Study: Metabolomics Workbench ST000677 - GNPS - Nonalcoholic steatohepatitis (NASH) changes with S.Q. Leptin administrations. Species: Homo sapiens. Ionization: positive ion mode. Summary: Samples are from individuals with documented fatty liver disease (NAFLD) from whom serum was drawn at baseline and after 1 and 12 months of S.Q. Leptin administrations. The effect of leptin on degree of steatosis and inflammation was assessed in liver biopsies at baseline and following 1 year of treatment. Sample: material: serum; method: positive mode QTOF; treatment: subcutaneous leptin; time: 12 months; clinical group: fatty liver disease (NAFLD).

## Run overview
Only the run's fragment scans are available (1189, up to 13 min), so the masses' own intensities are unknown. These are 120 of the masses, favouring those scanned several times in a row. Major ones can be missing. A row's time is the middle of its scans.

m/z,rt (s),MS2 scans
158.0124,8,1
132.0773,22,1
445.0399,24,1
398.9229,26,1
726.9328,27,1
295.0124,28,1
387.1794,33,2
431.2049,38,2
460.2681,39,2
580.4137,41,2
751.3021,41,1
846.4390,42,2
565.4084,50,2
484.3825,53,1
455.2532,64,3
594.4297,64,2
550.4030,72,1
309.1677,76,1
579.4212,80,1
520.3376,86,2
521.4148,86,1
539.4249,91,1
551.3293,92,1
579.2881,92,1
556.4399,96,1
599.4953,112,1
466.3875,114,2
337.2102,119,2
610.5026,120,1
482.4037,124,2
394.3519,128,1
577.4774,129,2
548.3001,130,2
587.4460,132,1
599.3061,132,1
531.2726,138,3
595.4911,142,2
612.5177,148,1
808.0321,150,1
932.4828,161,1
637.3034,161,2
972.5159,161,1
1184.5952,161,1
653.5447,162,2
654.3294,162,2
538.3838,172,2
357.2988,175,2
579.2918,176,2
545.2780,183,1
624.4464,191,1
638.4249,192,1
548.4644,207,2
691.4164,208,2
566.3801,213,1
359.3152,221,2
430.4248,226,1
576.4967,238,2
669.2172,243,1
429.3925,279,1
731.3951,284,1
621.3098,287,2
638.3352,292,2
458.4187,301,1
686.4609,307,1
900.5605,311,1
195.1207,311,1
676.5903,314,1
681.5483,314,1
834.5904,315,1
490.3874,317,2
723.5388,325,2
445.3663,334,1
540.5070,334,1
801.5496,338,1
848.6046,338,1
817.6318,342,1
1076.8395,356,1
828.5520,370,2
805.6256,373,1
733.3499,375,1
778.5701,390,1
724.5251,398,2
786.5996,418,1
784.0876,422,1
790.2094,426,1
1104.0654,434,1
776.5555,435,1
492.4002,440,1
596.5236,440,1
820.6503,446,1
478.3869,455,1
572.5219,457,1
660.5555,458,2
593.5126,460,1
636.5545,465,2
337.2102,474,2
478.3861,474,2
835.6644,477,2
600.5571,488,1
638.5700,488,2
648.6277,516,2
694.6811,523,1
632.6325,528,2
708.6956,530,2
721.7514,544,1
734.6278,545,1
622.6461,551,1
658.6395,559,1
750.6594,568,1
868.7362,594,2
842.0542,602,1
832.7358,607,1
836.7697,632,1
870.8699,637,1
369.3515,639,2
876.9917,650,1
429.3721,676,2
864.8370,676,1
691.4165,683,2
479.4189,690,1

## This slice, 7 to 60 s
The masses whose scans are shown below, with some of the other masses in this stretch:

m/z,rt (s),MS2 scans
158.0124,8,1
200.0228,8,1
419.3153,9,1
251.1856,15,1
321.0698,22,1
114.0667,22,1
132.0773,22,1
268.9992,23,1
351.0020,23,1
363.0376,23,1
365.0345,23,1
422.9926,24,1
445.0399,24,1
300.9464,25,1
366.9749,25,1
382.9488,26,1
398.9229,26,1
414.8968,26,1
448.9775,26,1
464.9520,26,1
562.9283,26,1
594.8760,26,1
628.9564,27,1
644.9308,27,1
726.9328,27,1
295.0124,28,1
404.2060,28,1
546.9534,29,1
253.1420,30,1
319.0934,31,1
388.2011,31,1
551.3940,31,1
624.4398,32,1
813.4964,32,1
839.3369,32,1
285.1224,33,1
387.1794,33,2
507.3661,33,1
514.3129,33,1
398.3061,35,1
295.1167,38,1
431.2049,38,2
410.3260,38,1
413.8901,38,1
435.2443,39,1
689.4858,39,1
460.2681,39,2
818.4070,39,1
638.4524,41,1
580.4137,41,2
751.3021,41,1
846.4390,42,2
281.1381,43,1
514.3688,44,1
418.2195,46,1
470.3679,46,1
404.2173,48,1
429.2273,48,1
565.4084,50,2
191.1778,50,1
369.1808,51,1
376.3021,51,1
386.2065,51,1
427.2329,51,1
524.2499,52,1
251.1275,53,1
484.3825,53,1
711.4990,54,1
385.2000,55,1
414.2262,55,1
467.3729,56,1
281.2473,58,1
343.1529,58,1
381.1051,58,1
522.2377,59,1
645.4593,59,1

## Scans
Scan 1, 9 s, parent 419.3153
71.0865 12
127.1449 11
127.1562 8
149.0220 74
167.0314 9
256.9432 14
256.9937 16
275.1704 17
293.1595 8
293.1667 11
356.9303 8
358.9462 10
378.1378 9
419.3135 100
Ion formula C26H43O4+; adduct and structure open.

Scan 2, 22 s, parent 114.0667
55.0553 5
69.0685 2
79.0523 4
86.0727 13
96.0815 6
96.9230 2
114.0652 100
Ion formula C4H8N3O+; adduct and structure open. This scan alone may not settle the call.

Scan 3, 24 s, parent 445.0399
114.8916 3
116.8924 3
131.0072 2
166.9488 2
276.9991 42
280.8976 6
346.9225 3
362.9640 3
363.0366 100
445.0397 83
Candidate ion formulas, none certain: C12H19N2O12P2+ 0.15. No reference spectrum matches.

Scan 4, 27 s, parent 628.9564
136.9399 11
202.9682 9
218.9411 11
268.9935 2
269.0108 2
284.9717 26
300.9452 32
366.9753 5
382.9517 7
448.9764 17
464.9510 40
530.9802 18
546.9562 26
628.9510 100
Reads as inorganic or metal-containing ion. (p = 0.80)

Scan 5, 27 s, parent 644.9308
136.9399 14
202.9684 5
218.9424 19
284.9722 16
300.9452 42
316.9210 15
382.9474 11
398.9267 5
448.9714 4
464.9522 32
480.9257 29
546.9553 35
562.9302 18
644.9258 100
Reads as inorganic or metal-containing ion. (p = 0.80)

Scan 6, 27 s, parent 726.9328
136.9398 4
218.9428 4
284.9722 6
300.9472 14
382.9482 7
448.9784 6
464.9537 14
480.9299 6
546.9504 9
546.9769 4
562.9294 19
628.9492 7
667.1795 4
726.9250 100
Probably not a sample metabolite as such: salt cluster ion, C14H24O18PNa6K2+. (p = 0.91)

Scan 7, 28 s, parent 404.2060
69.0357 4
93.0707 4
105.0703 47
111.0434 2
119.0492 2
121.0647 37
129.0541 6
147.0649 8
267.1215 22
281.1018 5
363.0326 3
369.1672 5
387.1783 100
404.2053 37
Likely formula C22H26O6 ([M+NH4]+, ion C22H30NO6+). (p = 0.99).
Peak assignments: 404.2053 precursor; 387.1783 C22H27O6+ (loss of NH3); 369.1672 C22H25O5+ (loss of H2O + NH3); 281.1018 C14H17O6+ (loss of C8H13N); 267.1215 C14H19O5+ (loss of C8H11NO); 147.0649 C6H11O4+; 129.0541 C6H9O3+; 121.0647 C8H9O+; 105.0703 C8H9+; 93.0707 C7H9+
Structure candidates for C22H26O6 [M+NH4]+, most likely first: Cc1ccc(C2OC3COC(c4ccc(C)cc4)OC3C(C(O)CO)O2)cc1, p=47%; Cc1cccc(C2OC3COC(c4cccc(C)c4)OC3C(C(O)CO)O2)c1, p=6%; Cc1ccccc1C1OC2COC(c3ccccc3C)OC2C(C(O)CO)O1, p=5%; Cc1ccc(C2OCC(C3OC(c4ccc(C)cc4)OC3C(O)CO)O2)cc1, p=4%; something else, p=38%

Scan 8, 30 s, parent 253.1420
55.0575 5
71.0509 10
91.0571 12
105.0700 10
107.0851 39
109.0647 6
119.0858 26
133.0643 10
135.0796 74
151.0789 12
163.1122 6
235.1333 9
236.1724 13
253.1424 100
Likely formula C14H20O4 ([M+H]+, ion C14H21O4+). (p = 0.91). Class: Benzene and substituted derivatives.
Peak assignments: 253.1424 precursor; 235.1333 C14H19O3+ (loss of H2O); 163.1122 C11H15O+ (loss of C3H6O3); 135.0796 C9H11O+ (loss of C5H10O3); 133.0643 C9H9O+ (loss of C5H12O3); 119.0858 C9H11+ (loss of C5H10O4); 109.0647 C7H9O+ (loss of C7H12O3); 107.0851 C8H11+ (loss of C6H10O4); 105.0700 C8H9+ (loss of C6H12O4)
Structure candidates for C14H20O4 [M+H]+, most likely first: Cc1ccc(C2OCC(CO)(CO)CO2)cc1C, p=40%; something else, p=60%

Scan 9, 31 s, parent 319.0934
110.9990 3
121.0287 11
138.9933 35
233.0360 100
Ion formula C15H20KO5+; adduct and structure open. This ion alone may not settle the call. (p = 0.93).
Peak assignments: 233.0360 C14H10KO+; 121.0287 C7H5O2+ (loss of C8H15KO3)

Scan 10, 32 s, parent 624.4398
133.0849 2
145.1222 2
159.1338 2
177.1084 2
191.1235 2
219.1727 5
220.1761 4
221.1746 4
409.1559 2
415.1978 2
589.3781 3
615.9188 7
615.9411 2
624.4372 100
Formula: undetermined. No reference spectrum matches.

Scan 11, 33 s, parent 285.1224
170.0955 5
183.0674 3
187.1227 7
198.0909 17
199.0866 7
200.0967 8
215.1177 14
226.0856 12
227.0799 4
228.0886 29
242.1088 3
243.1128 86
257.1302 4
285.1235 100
Likely formula C16H16N2O3 ([M+H]+, ion C16H17N2O3+). (p = 0.73).
Peak assignments: 285.1235 precursor; 243.1128 C14H15N2O2+ (loss of C2H2O); 228.0886 C13H12N2O2+•; 227.0799 C13H11N2O2+ (loss of C3H6O); 226.0856 C14H12NO2+ (loss of C2H5NO); 215.1177 C13H15N2O+ (loss of C3H2O2); 199.0866 C12H11N2O+ (loss of C4H6O2); 198.0909 C13H12NO+ (loss of C3H5NO2); 187.1227 C12H15N2+ (loss of C4H2O3); 170.0955 C12H12N+ (loss of C4H5NO3)

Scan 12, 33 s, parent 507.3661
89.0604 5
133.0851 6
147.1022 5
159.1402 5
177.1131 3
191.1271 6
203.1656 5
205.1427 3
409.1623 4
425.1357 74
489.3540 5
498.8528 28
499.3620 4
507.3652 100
Low-mass fragments fit 147.1022 C7H15O3+, 89.0604 C4H9O2+. Formula: undetermined. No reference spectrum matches.

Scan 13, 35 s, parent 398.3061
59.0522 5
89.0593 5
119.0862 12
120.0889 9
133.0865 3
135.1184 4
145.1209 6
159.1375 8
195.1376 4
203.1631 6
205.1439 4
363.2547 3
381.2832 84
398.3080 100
Low-mass fragments fit 119.0862 C9H11+, 89.0593 C4H9O2+. Formula: undetermined. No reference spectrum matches.

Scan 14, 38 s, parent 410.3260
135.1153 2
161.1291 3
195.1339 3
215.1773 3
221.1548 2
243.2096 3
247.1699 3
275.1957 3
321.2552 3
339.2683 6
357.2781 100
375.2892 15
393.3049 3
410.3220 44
[M+NH4]+ of C24H40O4: ChenoDeoxyCholic acid, CC(CCC(=O)O)C1CCC2C3C(O)CC4CC(O)CCC4(C)C3CCC12C, or an isomer much like it. (p = 0.96). Class: Steroids and steroid derivatives.
Peak assignments: 410.3220 precursor; 375.2892 C24H39O3+ (loss of H2O + NH3); 357.2781 C24H37O2+ (loss of 2 H2O + NH3); 339.2683 C24H35O+

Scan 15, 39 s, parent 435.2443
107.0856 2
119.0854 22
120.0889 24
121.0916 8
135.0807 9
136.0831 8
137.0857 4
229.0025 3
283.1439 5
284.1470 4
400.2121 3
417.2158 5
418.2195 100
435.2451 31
Neutral losses: NH3 to 418.2195. Low-mass fragments fit 135.0807 C9H11O+, 119.0854 C9H11+. Formula: undetermined. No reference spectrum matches.

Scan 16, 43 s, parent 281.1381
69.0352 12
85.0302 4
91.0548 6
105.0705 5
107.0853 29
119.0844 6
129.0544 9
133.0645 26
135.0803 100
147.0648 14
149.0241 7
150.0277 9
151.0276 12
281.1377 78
Ion formula C15H21O5+; adduct and structure open. (p = 0.99).
Peak assignments: 281.1377 precursor; 149.0241 C8H5O3+ (loss of C7H16O2); 147.0648 C6H11O4+ (loss of C9H10O); 135.0803 C9H11O+ (loss of C6H10O4); 133.0645 C9H9O+ (loss of C6H12O4); 129.0544 C6H9O3+ (loss of C9H12O2); 119.0844 C9H11+ (loss of C6H10O5); 107.0853 C8H11+ (loss of C7H10O5); 105.0705 C8H9+ (loss of C7H12O5); 91.0548 C7H7+ (loss of C8H14O5)

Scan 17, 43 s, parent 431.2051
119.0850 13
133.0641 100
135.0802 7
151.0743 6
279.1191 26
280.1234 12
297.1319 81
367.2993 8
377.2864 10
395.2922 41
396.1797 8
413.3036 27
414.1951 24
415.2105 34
Likely formula C24H30O7 ([M+H]+, ion C24H31O7+). This scan alone may not settle the call. (p = 0.85).
Peak assignments: 297.1319 C15H21O6+ (loss of C9H10O); 151.0743 C9H11O2+; 135.0802 C9H11O+; 133.0641 C9H9O+; 119.0850 C9H11+

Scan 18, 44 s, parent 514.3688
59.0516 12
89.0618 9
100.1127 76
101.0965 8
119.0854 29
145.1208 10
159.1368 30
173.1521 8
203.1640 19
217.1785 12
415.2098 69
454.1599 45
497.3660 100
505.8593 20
Low-mass fragments fit 119.0854 C9H11+, 101.0965 C6H13O+, 100.1127 C6H14N+. Formula: undetermined. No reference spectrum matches.

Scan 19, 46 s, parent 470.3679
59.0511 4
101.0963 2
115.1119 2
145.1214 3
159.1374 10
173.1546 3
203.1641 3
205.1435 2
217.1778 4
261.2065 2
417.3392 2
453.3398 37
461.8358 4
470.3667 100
Tentative composition C23H52NO8+. This scan alone may not settle the call. (p = 0.70).
Peak assignments: 470.3667 precursor; 453.3398 C23H49O8+ (loss of NH3); 205.1435 C10H21O4+; 203.1641 C11H23O3+; 159.1374 C9H19O2+; 145.1214 C8H17O2+; 115.1119 C7H15O+; 101.0963 C6H13O+
Structure candidates for C23H48O8 [M+NH4]+, most likely first: CCCCCCCCCOCCOCCOCCOCCOCCOCCOCCO, p=28%; something else, p=72%

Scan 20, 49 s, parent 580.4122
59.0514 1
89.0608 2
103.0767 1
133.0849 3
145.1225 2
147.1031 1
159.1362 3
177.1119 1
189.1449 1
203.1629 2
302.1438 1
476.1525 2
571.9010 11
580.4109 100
Low-mass fragments fit 145.1225 C8H17O2+. Formula: undetermined. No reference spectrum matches.

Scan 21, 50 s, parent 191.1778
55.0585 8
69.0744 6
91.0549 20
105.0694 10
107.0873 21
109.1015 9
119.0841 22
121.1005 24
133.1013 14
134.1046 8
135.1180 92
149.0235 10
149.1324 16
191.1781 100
Ion formula C14H23+; adduct and structure open. This scan alone may not settle the call.

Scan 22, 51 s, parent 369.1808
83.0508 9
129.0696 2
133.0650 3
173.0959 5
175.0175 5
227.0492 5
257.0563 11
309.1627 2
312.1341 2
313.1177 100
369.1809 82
Tentative composition C21H25N2O4+. (p = 0.73).
Peak assignments: 369.1809 precursor; 313.1177 C17H17N2O4+ (loss of C4H8); 257.0563 C13H9N2O4+ (loss of C8H16); 173.0959 C12H13O+ (loss of C9H12N2O3)

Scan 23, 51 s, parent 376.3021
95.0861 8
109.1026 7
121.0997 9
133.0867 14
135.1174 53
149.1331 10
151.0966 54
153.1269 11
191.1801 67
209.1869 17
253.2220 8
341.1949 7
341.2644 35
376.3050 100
Tentative composition C20H42NO5+. (p = 0.75).
Peak assignments: 376.3050 precursor; 191.1801 C14H23+; 153.1269 C10H17O+; 151.0966 C6H15O4+; 149.1331 C11H17+; 135.1174 C10H15+; 95.0861 C7H11+

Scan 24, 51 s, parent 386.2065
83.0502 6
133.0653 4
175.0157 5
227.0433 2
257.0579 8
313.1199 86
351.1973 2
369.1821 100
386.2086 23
Tentative composition C19H33NO5P+. (p = 0.57).
Peak assignments: 386.2086 precursor; 369.1821 C19H30O5P+ (loss of NH3); 313.1199 C15H22O5P+ (loss of C4H11N); 257.0579 C11H14O5P+ (loss of C8H19N); 175.0157 C6H8O4P+

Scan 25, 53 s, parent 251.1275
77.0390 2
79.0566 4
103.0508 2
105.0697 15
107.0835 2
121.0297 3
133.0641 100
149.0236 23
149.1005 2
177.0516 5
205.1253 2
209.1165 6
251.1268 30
Likely formula C14H18O4 ([M+H]+, ion C14H19O4+). (p = 0.80). Class: Benzene and substituted derivatives.
Peak assignments: 251.1268 precursor; 209.1165 C12H17O3+ (loss of C2H2O); 149.0236 C8H5O3+ (loss of C6H14O); 133.0641 C9H9O+ (loss of C5H10O3); 105.0697 C8H9+ (loss of C6H10O4)

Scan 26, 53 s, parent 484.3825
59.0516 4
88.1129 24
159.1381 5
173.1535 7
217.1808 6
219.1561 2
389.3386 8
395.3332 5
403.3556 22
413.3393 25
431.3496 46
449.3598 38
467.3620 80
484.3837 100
Low-mass fragments fit 159.1381 C9H19O2+, 88.1129 C5H14N+. Formula: undetermined. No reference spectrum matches.

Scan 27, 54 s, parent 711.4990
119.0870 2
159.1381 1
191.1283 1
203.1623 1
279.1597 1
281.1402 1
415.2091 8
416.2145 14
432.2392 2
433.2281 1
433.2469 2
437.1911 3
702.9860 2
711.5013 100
Formula: undetermined. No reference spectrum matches.

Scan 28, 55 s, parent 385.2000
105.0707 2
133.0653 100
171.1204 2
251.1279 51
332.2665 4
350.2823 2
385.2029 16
Likely formula C23H28O5 ([M+H]+, ion C23H29O5+). (p = 0.86).
Peak assignments: 385.2029 precursor; 251.1279 C14H19O4+ (loss of C9H10O); 133.0653 C9H9O+

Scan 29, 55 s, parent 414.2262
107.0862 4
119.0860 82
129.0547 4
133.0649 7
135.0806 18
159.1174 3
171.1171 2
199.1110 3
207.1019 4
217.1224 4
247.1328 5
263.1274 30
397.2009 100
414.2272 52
Ion formula C24H32NO5+; adduct and structure open. (p = 0.99).
Peak assignments: 414.2272 precursor; 397.2009 C24H29O5+ (loss of NH3); 263.1274 C15H19O4+ (loss of C9H13NO); 247.1328 C15H19O3+ (loss of C9H13NO2); 207.1019 C12H15O3+; 135.0806 C9H11O+; 133.0649 C9H9O+; 129.0547 C6H9O3+; 119.0860 C9H11+; 107.0862 C8H11+

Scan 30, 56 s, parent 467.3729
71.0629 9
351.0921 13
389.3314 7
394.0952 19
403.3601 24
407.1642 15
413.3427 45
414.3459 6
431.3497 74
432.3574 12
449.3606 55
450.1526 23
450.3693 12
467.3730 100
Neutral losses: H2O to 449.3606, 3 H2O to 413.3427. Candidate ion formulas, none certain: C28H51O5+ 0.89. Top candidate: [M+H]+ of C28H50O5. Under C28H51O5+: fragment formulas: 449.3606 C28H49O4+, 431.3497 C28H47O3+, 413.3427 C28H45O2+. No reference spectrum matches.

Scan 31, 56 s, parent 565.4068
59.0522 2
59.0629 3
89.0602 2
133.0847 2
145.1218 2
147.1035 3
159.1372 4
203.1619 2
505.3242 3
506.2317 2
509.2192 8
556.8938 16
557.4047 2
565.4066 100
Tentative composition C40H53O2+. This spectrum alone may not be enough to confirm it.

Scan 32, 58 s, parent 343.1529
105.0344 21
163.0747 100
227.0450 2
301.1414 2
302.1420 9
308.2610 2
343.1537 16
Tentatively Di(propylene glycol) dibenzoate, CC(COCC(C)OC(=O)c1ccccc1)OC(=O)c1ccccc1 (C20H22O5, [M+H]+). (p = 0.69). Class: Benzene and substituted derivatives.
Peak assignments: 343.1537 precursor; 163.0747 C10H11O2+ (loss of C10H12O3); 105.0344 C7H5O+
Structure candidates for C20H22O5 [M+H]+, most likely first: Di(propylene glycol) dibenzoate, CC(COCC(C)OC(=O)c1ccccc1)OC(=O)c1ccccc1, p=69%; 2-(2-benzoyloxypropoxy)propyl benzoate, CC(COC(=O)c1ccccc1)OCC(C)OC(=O)c1ccccc1, p=9%; 3-(3-benzoyloxypropoxy)propyl benzoate, O=C(OCCCOCCCOC(=O)c1ccccc1)c1ccccc1, p=8%; 2-(1-benzoyloxypropan-2-yloxy)propyl benzoate, CC(COC(=O)c1ccccc1)OC(C)COC(=O)c1ccccc1, p=8%; something else, p=6%

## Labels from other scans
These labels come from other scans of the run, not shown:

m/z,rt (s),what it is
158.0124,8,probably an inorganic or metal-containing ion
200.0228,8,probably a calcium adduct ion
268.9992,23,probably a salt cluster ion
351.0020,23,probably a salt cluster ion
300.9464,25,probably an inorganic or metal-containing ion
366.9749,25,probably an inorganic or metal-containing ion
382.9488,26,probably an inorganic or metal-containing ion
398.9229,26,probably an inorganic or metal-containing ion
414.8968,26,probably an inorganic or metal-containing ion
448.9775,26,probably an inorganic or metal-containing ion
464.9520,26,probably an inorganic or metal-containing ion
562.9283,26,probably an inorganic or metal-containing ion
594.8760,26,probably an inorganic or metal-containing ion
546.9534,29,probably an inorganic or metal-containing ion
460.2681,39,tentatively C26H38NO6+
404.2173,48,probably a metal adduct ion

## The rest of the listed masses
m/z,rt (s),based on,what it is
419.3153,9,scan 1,probably C26H43O4+
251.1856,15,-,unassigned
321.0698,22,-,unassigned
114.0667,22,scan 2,probably C4H8N3O+
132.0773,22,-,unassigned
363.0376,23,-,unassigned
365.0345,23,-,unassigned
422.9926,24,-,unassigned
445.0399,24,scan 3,unassigned
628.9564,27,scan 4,probably an inorganic or metal-containing ion
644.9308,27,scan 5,probably an inorganic or metal-containing ion
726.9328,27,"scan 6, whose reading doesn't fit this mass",unassigned
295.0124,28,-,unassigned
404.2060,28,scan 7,probably C22H26O6 [M+NH4]+
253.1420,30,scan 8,probably C14H20O4 [M+H]+
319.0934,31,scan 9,probably C15H20KO5+
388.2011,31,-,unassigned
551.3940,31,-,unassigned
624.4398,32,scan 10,unassigned
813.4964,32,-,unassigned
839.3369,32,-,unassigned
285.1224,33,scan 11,probably C16H16N2O3 [M+H]+
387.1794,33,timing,probably [M+H]+ of the molecule that gives 404.2060 (C22H26O6)
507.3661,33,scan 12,unassigned
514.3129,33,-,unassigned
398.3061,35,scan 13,unassigned
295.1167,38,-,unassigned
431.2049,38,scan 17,probably C24H30O7 [M+H]+
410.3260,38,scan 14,"ChenoDeoxyCholic acid or an isomer, C24H40O4 [M+NH4]+"
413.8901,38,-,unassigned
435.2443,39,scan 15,unassigned
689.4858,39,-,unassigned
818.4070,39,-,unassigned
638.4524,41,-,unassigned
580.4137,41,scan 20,unassigned
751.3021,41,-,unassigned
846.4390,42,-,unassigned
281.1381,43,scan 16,C15H21O5+
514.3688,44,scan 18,unassigned
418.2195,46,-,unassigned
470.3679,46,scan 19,tentatively C23H52NO8+
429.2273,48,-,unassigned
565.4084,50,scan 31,tentatively C40H53O2+
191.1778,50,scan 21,probably C14H23+
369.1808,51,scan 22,tentatively C21H25N2O4+
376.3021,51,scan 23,tentatively C20H42NO5+
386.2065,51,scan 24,tentatively C19H33NO5P+
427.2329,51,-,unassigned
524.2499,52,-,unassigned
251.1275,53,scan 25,probably C14H18O4 [M+H]+
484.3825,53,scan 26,unassigned
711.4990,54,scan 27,unassigned
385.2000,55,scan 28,probably C23H28O5 [M+H]+
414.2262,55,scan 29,C24H32NO5+
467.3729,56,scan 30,unassigned
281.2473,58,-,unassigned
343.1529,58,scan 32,"tentatively Di(propylene glycol) dibenzoate, C20H22O5 [M+H]+, usually a lab contaminant"
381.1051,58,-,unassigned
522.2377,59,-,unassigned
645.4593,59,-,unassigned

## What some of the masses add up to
- At 28 s, 2 masses probably come from one molecule, C22H26O6: 404.2060 [M+NH4]+ and 387.1794 [M+H]+.